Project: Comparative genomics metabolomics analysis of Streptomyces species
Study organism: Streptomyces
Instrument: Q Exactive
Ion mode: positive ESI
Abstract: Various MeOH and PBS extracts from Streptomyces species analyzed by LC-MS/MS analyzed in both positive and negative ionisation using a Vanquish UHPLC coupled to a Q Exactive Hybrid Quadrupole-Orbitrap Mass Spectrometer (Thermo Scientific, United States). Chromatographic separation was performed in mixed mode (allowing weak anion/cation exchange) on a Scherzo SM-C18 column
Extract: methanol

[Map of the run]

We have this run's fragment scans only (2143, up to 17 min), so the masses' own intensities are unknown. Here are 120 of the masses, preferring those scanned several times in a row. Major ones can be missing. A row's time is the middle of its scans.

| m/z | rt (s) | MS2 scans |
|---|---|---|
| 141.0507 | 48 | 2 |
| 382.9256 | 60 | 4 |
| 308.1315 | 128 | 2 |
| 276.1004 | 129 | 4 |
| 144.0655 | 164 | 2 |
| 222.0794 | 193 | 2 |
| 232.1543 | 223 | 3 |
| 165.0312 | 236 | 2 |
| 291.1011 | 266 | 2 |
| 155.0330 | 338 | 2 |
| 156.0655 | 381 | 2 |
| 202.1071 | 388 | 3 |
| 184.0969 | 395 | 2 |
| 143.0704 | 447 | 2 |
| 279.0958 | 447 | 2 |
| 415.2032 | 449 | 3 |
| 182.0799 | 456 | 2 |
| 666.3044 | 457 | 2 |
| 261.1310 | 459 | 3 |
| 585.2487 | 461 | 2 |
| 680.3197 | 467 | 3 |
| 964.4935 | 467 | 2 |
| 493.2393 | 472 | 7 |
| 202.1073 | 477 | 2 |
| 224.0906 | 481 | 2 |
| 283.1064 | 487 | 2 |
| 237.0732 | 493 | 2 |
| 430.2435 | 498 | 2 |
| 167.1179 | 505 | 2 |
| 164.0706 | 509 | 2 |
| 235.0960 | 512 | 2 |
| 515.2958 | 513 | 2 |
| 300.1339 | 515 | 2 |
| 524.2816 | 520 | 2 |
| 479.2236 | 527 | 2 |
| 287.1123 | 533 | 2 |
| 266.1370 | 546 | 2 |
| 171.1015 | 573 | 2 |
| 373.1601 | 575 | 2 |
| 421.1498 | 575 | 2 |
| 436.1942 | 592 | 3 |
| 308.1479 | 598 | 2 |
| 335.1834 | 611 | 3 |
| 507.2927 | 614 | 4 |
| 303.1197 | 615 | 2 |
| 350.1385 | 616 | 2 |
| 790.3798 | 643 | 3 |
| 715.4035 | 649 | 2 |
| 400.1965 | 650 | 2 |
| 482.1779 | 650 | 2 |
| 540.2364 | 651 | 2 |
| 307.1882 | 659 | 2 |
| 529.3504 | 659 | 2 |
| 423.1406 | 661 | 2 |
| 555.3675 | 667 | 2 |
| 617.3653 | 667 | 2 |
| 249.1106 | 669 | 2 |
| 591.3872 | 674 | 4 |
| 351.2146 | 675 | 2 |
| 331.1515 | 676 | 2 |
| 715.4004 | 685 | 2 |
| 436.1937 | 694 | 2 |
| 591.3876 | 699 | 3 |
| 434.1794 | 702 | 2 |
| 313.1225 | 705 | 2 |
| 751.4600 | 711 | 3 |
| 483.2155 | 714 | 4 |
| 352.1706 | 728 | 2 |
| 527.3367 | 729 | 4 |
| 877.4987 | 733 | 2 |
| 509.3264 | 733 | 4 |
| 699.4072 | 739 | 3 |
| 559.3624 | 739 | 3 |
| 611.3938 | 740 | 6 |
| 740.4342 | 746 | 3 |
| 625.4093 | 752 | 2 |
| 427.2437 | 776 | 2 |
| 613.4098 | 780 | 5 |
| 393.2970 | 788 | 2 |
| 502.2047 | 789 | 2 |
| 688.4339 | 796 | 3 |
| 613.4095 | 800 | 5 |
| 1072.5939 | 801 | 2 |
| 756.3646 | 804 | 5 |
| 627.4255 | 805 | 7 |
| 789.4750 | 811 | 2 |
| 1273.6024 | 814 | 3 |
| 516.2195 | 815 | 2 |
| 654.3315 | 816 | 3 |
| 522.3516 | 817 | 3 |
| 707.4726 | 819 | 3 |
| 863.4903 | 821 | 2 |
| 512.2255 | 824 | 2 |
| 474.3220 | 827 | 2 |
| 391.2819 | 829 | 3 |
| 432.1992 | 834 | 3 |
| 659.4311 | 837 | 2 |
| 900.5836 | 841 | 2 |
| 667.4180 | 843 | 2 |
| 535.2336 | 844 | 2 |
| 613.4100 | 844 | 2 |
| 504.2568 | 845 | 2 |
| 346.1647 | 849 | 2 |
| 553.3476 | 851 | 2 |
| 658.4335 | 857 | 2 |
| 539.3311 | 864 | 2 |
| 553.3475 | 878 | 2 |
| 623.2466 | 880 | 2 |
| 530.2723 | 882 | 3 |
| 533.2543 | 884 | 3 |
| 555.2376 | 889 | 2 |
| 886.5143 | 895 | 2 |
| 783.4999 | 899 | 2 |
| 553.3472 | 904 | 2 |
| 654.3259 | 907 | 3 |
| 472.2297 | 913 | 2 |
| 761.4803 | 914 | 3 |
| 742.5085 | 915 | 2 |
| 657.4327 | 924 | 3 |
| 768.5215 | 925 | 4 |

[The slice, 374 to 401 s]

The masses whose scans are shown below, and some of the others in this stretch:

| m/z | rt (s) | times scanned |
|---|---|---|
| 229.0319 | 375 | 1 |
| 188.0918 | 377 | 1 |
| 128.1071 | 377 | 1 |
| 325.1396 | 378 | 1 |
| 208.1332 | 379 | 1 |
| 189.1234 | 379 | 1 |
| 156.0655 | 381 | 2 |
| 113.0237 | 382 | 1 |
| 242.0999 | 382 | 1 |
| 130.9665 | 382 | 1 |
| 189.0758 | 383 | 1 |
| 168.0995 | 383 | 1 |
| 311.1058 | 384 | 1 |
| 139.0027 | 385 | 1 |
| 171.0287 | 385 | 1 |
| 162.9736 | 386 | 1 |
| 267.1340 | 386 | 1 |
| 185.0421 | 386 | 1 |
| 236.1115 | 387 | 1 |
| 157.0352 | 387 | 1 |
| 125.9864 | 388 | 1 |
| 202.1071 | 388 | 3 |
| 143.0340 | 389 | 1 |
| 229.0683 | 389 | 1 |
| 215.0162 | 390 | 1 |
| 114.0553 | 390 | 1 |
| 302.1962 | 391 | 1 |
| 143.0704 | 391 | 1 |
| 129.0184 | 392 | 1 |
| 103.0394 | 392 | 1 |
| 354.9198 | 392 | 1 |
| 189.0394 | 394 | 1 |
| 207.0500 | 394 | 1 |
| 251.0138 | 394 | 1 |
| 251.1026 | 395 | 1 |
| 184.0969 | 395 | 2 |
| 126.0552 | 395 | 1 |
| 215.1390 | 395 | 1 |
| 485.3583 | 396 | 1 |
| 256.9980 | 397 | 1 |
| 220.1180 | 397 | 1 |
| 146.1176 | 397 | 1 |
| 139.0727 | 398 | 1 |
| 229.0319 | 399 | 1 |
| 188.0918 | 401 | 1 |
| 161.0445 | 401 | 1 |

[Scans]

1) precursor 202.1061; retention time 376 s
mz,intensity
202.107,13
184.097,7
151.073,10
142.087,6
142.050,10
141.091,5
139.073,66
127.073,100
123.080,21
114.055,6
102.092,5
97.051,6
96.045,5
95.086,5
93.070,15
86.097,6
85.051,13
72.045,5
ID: Fragments with one fitting formula: 142.087 C7H12NO2+, 142.050 C6H8NO3+, 141.091 C8H13O2+, 114.055 C5H8NO2+, 97.051 C3H5N4+, 96.045 C5H6NO+, 95.086 C7H11+, 93.070 C7H9+, 86.097 C5H12N+, 72.045 C3H6NO+. Formula: undetermined. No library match.

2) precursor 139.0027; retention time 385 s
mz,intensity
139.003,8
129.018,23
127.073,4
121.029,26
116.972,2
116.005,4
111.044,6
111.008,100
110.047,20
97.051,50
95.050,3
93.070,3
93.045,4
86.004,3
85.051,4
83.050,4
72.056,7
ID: Composition C6H3O4+; not identified further.

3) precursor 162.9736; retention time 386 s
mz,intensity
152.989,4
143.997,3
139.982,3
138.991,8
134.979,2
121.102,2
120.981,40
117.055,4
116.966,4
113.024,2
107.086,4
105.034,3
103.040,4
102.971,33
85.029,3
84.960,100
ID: Reads as calcium adduct ion (CaC3H7O3S+). Estimated probability 0.65.

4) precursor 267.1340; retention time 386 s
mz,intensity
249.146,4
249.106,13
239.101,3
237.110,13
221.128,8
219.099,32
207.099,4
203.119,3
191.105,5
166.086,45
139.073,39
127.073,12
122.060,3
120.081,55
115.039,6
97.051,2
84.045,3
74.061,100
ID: [M+H]+ of C13H18N2O4; probably H-Thr-Phe-OH, CC(O)C(N)C(=O)NC(Cc1ccccc1)C(=O)O or a near isomer. Estimated probability 0.75. Class: Carboxylic acids and derivatives.
Fragment ions: 221.128 C12H17N2O2+ loss of CH2O2; 166.086 C9H12NO2+; 139.073 C3H11N2O4+; 120.081 C8H10N+; 115.039 C5H7O3+; 74.061 C3H8NO+
Candidates for C13H18N2O4 [M+H]+, with the chance of each: H-Thr-Phe-OH, CC(O)C(N)C(=O)NC(Cc1ccccc1)C(=O)O, p=0.43; COCC(N)C(=O)NC(Cc1ccccc1)C(=O)O, p=0.04; something else, p=0.53

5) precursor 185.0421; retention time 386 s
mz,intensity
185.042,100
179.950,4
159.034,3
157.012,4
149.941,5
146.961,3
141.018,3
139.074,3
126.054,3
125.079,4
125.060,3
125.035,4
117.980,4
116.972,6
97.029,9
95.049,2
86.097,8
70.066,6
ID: Mass differences fit C2H4 to 157.012. Fragments with one fitting formula: 125.035 C5H5N2O2+. Formula: undetermined. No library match.

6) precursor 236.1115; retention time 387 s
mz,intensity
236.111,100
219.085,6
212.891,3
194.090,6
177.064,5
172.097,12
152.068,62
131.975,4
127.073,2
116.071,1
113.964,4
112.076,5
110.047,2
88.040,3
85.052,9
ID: Tentatively Nc1nc(N)nc(Nc2nc(N)nc(N)n2)n1 or a related isomer (C6H9N11, [M+H]+). Estimated probability 0.52. Class: Triazines.
Candidates for C6H9N11 [M+H]+, with the chance of each: Nc1nc(N)nc(Nc2nc(N)nc(N)n2)n1, p=0.41; something else, p=0.59

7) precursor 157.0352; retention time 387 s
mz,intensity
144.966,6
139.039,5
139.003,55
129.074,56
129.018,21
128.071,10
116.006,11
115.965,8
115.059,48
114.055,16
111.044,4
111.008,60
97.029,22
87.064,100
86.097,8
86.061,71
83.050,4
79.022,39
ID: Tentative composition C4H13O2S2+. The call may need more than this one scan. Much of the strong signal is not assigned to this ion.

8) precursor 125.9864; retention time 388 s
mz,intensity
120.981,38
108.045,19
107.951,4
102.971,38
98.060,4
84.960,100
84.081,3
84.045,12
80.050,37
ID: Reads as calcium adduct ion (CaC3H4NO2+). Estimated probability 0.65.

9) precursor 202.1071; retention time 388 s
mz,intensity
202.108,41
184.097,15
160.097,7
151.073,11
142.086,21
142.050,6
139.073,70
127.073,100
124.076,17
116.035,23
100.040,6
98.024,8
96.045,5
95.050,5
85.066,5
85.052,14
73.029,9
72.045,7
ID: Composition C9H16NO4+; not identified further. This scan alone may not settle the call. Much of the strong signal is not assigned to this ion.

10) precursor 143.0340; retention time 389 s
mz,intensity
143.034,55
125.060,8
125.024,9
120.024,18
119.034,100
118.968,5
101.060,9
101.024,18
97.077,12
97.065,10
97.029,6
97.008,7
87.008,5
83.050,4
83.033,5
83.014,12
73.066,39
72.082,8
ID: Composition C6H7O4+; not identified further.

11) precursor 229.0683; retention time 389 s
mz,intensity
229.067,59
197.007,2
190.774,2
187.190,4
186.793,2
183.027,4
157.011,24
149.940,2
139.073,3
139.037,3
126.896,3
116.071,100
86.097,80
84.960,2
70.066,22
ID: Formula: undetermined. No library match.

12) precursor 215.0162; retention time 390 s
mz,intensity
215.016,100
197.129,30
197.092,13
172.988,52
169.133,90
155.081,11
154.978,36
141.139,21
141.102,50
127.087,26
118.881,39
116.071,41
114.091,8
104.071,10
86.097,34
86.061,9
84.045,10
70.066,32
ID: Formula: undetermined. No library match.

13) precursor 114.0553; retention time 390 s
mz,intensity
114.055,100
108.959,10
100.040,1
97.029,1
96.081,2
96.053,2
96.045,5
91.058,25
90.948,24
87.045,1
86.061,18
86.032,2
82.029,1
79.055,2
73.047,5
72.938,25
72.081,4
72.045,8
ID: Composition C5H8NO2+; not identified further. May be an in-source fragment.

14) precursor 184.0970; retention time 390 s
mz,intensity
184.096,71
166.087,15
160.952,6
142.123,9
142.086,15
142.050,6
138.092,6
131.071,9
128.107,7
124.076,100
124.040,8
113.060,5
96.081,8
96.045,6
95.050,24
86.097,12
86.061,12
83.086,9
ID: Composition C9H14NO3+; not identified further. This scan alone may not settle the call. Estimated probability 0.97.
Fragment ions: 184.096 C9H14NO3+ (precursor); 166.087 C9H12NO2+ loss of H2O; 142.086 C7H12NO2+ loss of C2H2O; 142.050 C6H8NO3+ loss of C3H6; 138.092 C8H12NO+ loss of CH2O2; 131.071 C6H11O3+ loss of C3H3N; 128.107 C7H14NO+ loss of C2O2; 124.076 C7H10NO+ loss of C2H4O2; 124.040 C6H6NO2+ loss of C3H8O; 113.060 C6H9O2+ loss of C3H5NO; 96.081 C6H10N+ loss of C3H4O3; 96.045 C5H6NO+ loss of C4H8O2; 95.050 C6H7O+ loss of C3H7NO2; 86.097 C5H12N+ loss of C4H2O3; 86.061 C4H8NO+ loss of C5H6O2; 83.086 C6H11+

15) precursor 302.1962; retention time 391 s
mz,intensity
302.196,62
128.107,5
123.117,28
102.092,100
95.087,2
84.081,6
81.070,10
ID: Tentatively CC1(C)CC(OC(=O)CCC(=O)O)CC(C)(C)N1CCO (C15H27NO5, [M+H]+). Estimated probability 0.66.
Fragment ions: 302.196 C15H28NO5+ (precursor); 128.107 C7H14NO+; 123.117 C9H15+; 102.092 C5H12NO+; 84.081 C5H10N+; 81.070 C6H9+
Candidates for C15H27NO5 [M+H]+, with the chance of each: CC1(C)CC(OC(=O)CCC(=O)O)CC(C)(C)N1CCO, p=0.66; CC1(C)CC(O)CC(C)(C)N1CCOC(=O)CCC(=O)O, p=0.05; CCON1C(C)(C)CC(OC(=O)CCC(=O)O)CC1(C)C, p=0.04; CC(O)N1C(C)(C)CC(OC(=O)CCC(=O)O)CC1(C)C, p=0.03; something else, p=0.22

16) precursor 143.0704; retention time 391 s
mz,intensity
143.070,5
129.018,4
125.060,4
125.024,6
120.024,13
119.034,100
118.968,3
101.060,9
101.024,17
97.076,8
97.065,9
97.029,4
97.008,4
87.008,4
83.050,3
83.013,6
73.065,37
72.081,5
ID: Composition C7H11O3+; not identified further. Much of the strong signal is not assigned to this ion.

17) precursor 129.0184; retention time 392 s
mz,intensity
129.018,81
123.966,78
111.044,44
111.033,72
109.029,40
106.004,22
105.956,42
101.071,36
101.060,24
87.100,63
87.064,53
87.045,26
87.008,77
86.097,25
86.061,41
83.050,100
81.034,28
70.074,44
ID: Mass differences fit C2H2O to 87.008. Fragments with one fitting formula: 87.008 C3H3O3+, 81.034 C5H5O+. Formula: undetermined. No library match.

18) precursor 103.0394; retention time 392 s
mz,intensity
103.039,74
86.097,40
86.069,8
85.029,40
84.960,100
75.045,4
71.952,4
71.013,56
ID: Mass differences fit H2O to 85.029, CH4O to 71.013. Fragments with one fitting formula: 85.029 C4H5O2+, 71.013 C3H3O2+. Formula: undetermined. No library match.

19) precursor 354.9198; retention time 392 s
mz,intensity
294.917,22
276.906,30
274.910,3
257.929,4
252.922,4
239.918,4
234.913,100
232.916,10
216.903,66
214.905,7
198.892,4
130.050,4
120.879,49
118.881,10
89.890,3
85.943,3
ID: Reads as inorganic or metal-containing ion. Estimated probability 0.80.

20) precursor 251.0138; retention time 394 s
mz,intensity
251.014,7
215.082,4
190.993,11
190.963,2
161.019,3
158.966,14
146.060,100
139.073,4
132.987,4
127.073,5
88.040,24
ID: Mass differences fit C2H4O2 to 190.993. Formula: undetermined. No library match.

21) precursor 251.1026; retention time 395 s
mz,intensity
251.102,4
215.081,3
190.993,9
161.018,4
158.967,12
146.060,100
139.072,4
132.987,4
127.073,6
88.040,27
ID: Ion C12H15N2O4+, likely [M+H]+ of C12H14N2O4; structure open. Estimated probability 0.77.
Fragment ions: 251.102 C12H15N2O4+ (precursor); 146.060 C9H8NO+; 88.040 C3H6NO2+
Candidates for C12H14N2O4 [M+H]+, with the chance of each: COC(=O)C(N)CC1(O)C(=O)Nc2ccccc21 (in silico), p=0.10; something else, p=0.90

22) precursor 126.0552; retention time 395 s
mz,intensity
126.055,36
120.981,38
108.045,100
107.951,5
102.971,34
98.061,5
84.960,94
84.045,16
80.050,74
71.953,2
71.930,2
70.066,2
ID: Composition C6H8NO2+; not identified further. May be an in-source fragment. Estimated probability 0.93.
Fragment ions: 126.055 C6H8NO2+ (precursor); 108.045 C6H6NO+ loss of H2O; 98.061 C5H8NO+ loss of CO; 84.045 C4H6NO+ loss of C2H2O; 80.050 C5H6N+ loss of CH2O2

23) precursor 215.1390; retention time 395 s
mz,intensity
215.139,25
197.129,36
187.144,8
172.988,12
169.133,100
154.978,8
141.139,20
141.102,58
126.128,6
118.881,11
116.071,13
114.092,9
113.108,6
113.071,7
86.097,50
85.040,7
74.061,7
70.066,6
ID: Ion C10H19N2O3+, likely [M+H]+ of C10H18N2O3; structure open. Estimated probability 0.96.
Fragment ions: 215.139 C10H19N2O3+ (precursor); 197.129 C10H17N2O2+ loss of H2O; 187.144 C9H19N2O2+ loss of CO; 169.133 C9H17N2O+ loss of CH2O2; 141.139 C8H17N2+ loss of C2H2O3; 141.102 C7H13N2O+ loss of C3H6O2; 126.128 C8H16N+ loss of C2H3NO3; 116.071 C5H10NO2+ loss of C5H9NO; 114.092 C6H12NO+; 113.108 C6H13N2+; 113.071 C5H9N2O+; 86.097 C5H12N+; 85.040 C3H5N2O+; 74.061 C3H8NO+; 70.066 C4H8N+
Candidates for C10H18N2O3 [M+H]+, with the chance of each: CC(C)CC1NC(=O)C(C(C)O)NC1=O, p=0.23; 3-butan-2-yl-6-(1-hydroxyethyl)piperazine-2,5-dione, CCC(C)C1NC(=O)C(C(C)O)NC1=O (in silico), p=0.10; CC(C)CC1NC(C(C)C(=O)O)NC1=O, p=0.03; something else, p=0.64

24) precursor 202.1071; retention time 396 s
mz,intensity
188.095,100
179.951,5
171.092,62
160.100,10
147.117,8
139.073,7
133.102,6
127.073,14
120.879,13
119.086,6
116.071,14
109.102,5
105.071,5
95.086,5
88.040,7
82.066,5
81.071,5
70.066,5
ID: Tentative composition C9H16NO4+. Much of the strong signal is not assigned to this ion.

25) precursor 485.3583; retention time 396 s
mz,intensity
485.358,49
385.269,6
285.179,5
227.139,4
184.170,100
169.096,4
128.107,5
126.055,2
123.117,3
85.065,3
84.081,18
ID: Tentative composition C26H49N2O6+. Estimated probability 0.50.
Fragment ions: 485.358 C26H49N2O6+ (precursor); 385.269 C20H37N2O5+; 184.170 C11H22NO+; 128.107 C7H14NO+; 84.081 C5H10N+
Candidates for C26H48N2O6 [M+H]+, with the chance of each: CC1(C)CC(O)CC(C)(C)N1CCOC(=O)CCC(=O)OCCN1C(C)(C)CC(O)CC1(C)C (in silico), p=0.16; something else, p=0.84

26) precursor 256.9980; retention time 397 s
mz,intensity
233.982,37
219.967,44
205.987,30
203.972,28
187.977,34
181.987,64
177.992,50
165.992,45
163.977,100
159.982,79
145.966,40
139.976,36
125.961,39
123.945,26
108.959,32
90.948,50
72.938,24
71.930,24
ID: Reads as inorganic or metal-containing ion. Estimated probability 0.80.

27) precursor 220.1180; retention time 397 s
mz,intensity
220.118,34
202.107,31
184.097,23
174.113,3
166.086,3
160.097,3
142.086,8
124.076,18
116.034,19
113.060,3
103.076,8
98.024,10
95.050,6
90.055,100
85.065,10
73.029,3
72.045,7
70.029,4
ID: C9H17NO5, seen as [M+H]+. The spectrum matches pantothenic acid, O=C(NCCC(=O)O)C(O)C(C)(C)CO (MSI level 2). A positional isomer or stereoisomer could give the same spectrum. Belongs to Organic oxygen compounds > Organooxygen compounds.
Fragment ions: 220.118 C9H18NO5+ (precursor); 202.107 C9H16NO4+ loss of H2O; 184.097 C9H14NO3+ loss of 2 H2O; 174.113 C8H16NO3+ loss of CH2O2; 166.086 C9H12NO2+ loss of 3 H2O; 160.097 C7H14NO3+ (*CNC(=O)C(O)C(C)(C)CO); 142.086 C7H12NO2+ loss of C2H6O3; 124.076 C7H10NO+; 116.034 C4H6NO3+ (*C(=O)NCCC(=O)O); 113.060 C6H9O2+; 103.076 C5H11O2+ (*C(O)C(C)(C)CO); 98.024 C4H4NO2+; 95.050 C6H7O+; 90.055 C3H8NO2+; 85.065 C5H9O+; 73.029 C3H5O2+; 72.045 C3H6NO+; 70.029 C3H4NO+

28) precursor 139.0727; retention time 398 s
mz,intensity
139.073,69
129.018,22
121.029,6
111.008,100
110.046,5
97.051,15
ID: Tentative composition C4H7N6+. Much of the strong signal is not assigned to this ion.

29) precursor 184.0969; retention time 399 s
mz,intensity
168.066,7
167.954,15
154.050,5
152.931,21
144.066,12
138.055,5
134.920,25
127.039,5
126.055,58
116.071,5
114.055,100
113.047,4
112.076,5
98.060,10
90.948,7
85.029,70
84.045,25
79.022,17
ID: Elutes with scan 27, and together they fit one molecule, C9H17NO5, as [M+H]+ there and [M+H-2H2O]+ here. The ion is then C9H14NO3+.
Fragment ions: 168.066 C8H10NO3+ loss of CH4; 154.050 C7H8NO3+ loss of C2H6; 144.066 C6H10NO3+ loss of C3H4; 138.055 C7H8NO2+ loss of C2H6O; 127.039 C6H7O3+ loss of C3H7N; 126.055 C6H8NO2+ loss of C3H6O; 116.071 C5H10NO2+ loss of C4H4O; 114.055 C5H8NO2+ loss of C4H6O; 112.076 C6H10NO+ loss of C3H4O2; 98.060 C5H8NO+ loss of C4H6O2; 85.029 C4H5O2+ loss of C5H9NO; 84.045 C4H6NO+

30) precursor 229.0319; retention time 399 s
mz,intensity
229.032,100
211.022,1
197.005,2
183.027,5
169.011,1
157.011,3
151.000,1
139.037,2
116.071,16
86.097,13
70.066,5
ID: Mass differences fit CH2O2 to 183.027. Tentative formulas, best first: C5H13N2O4S2+, score 0.37. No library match.

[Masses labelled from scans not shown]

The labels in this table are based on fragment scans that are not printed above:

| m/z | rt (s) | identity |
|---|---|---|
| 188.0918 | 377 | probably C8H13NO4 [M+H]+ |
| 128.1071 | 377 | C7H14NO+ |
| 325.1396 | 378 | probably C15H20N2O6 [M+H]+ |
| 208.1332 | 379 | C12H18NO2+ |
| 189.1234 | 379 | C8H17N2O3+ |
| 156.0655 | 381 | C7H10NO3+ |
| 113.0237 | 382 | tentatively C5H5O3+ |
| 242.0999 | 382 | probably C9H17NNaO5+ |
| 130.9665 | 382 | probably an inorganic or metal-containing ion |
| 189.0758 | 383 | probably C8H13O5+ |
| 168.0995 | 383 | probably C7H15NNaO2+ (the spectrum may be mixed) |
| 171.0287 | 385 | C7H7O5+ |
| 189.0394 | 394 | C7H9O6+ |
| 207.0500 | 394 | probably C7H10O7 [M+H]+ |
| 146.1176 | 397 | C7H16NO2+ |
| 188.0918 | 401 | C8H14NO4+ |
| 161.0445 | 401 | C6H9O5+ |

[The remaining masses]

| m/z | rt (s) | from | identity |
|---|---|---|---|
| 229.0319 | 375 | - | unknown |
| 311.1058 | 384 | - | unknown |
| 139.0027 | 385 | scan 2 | probably C6H3O4+ |
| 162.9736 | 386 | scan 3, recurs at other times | probably a calcium adduct ion (perhaps background, or a peak's tail) |
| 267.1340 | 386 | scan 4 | likely H-Thr-Phe-OH or an isomer, C13H18N2O4 [M+H]+ |
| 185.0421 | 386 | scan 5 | unknown |
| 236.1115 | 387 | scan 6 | tentatively Nc1nc(N)nc(Nc2nc(N)nc(N)n2)n1 or an isomer, C6H9N11 [M+H]+ |
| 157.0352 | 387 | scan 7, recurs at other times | tentatively C4H13O2S2+ (the spectrum may be mixed) (perhaps background, or a peak's tail) |
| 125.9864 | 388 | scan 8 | probably a calcium adduct ion |
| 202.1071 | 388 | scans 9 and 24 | probably C9H16NO4+ (the spectrum may be mixed) |
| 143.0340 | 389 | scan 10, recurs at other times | probably C6H7O4+ (perhaps background, or a peak's tail) |
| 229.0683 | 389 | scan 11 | unknown |
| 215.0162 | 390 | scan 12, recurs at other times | unknown (perhaps background, or a peak's tail) |
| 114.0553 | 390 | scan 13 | probably C5H8NO2+ |
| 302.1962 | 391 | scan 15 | tentatively CC1(C)CC(OC(=O)CCC(=O)O)CC(C)(C)N1CCO, C15H27NO5 [M+H]+, usually a lab contaminant |
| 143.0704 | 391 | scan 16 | probably C7H11O3+ (the spectrum may be mixed) |
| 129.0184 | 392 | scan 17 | unknown |
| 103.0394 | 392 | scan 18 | unknown |
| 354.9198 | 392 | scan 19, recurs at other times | probably an inorganic or metal-containing ion (perhaps background, or a peak's tail) |
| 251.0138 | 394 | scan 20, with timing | probably [M+2Na-H]+ of the molecule that gives 207.0500 (C7H10O7) |
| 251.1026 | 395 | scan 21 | probably C12H14N2O4 [M+H]+ |
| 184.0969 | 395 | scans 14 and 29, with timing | probably [M+H-2H2O]+ of the molecule that gives 220.1180 (putatively pantothenic acid) |
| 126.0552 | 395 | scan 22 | C6H8NO2+ |
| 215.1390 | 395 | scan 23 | probably C10H18N2O3 [M+H]+ |
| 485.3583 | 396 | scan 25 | tentatively C26H49N2O6+ |
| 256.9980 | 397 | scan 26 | probably an inorganic or metal-containing ion |
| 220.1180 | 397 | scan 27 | putatively pantothenic acid, C9H17NO5 [M+H]+ |
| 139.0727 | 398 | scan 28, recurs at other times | tentatively C4H7N6+ (the spectrum may be mixed) (perhaps background, or a peak's tail) |
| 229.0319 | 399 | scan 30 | unknown |

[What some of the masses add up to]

- At 394 s, 2 masses probably come from one molecule, C7H10O7: 207.0500 [M+H]+ and 251.0138 [M+2Na-H]+.
- At 397 s, 2 masses probably come from one molecule, putatively pantothenic acid (C9H17NO5): 220.1180 [M+H]+ and 184.0969 [M+H-2H2O]+.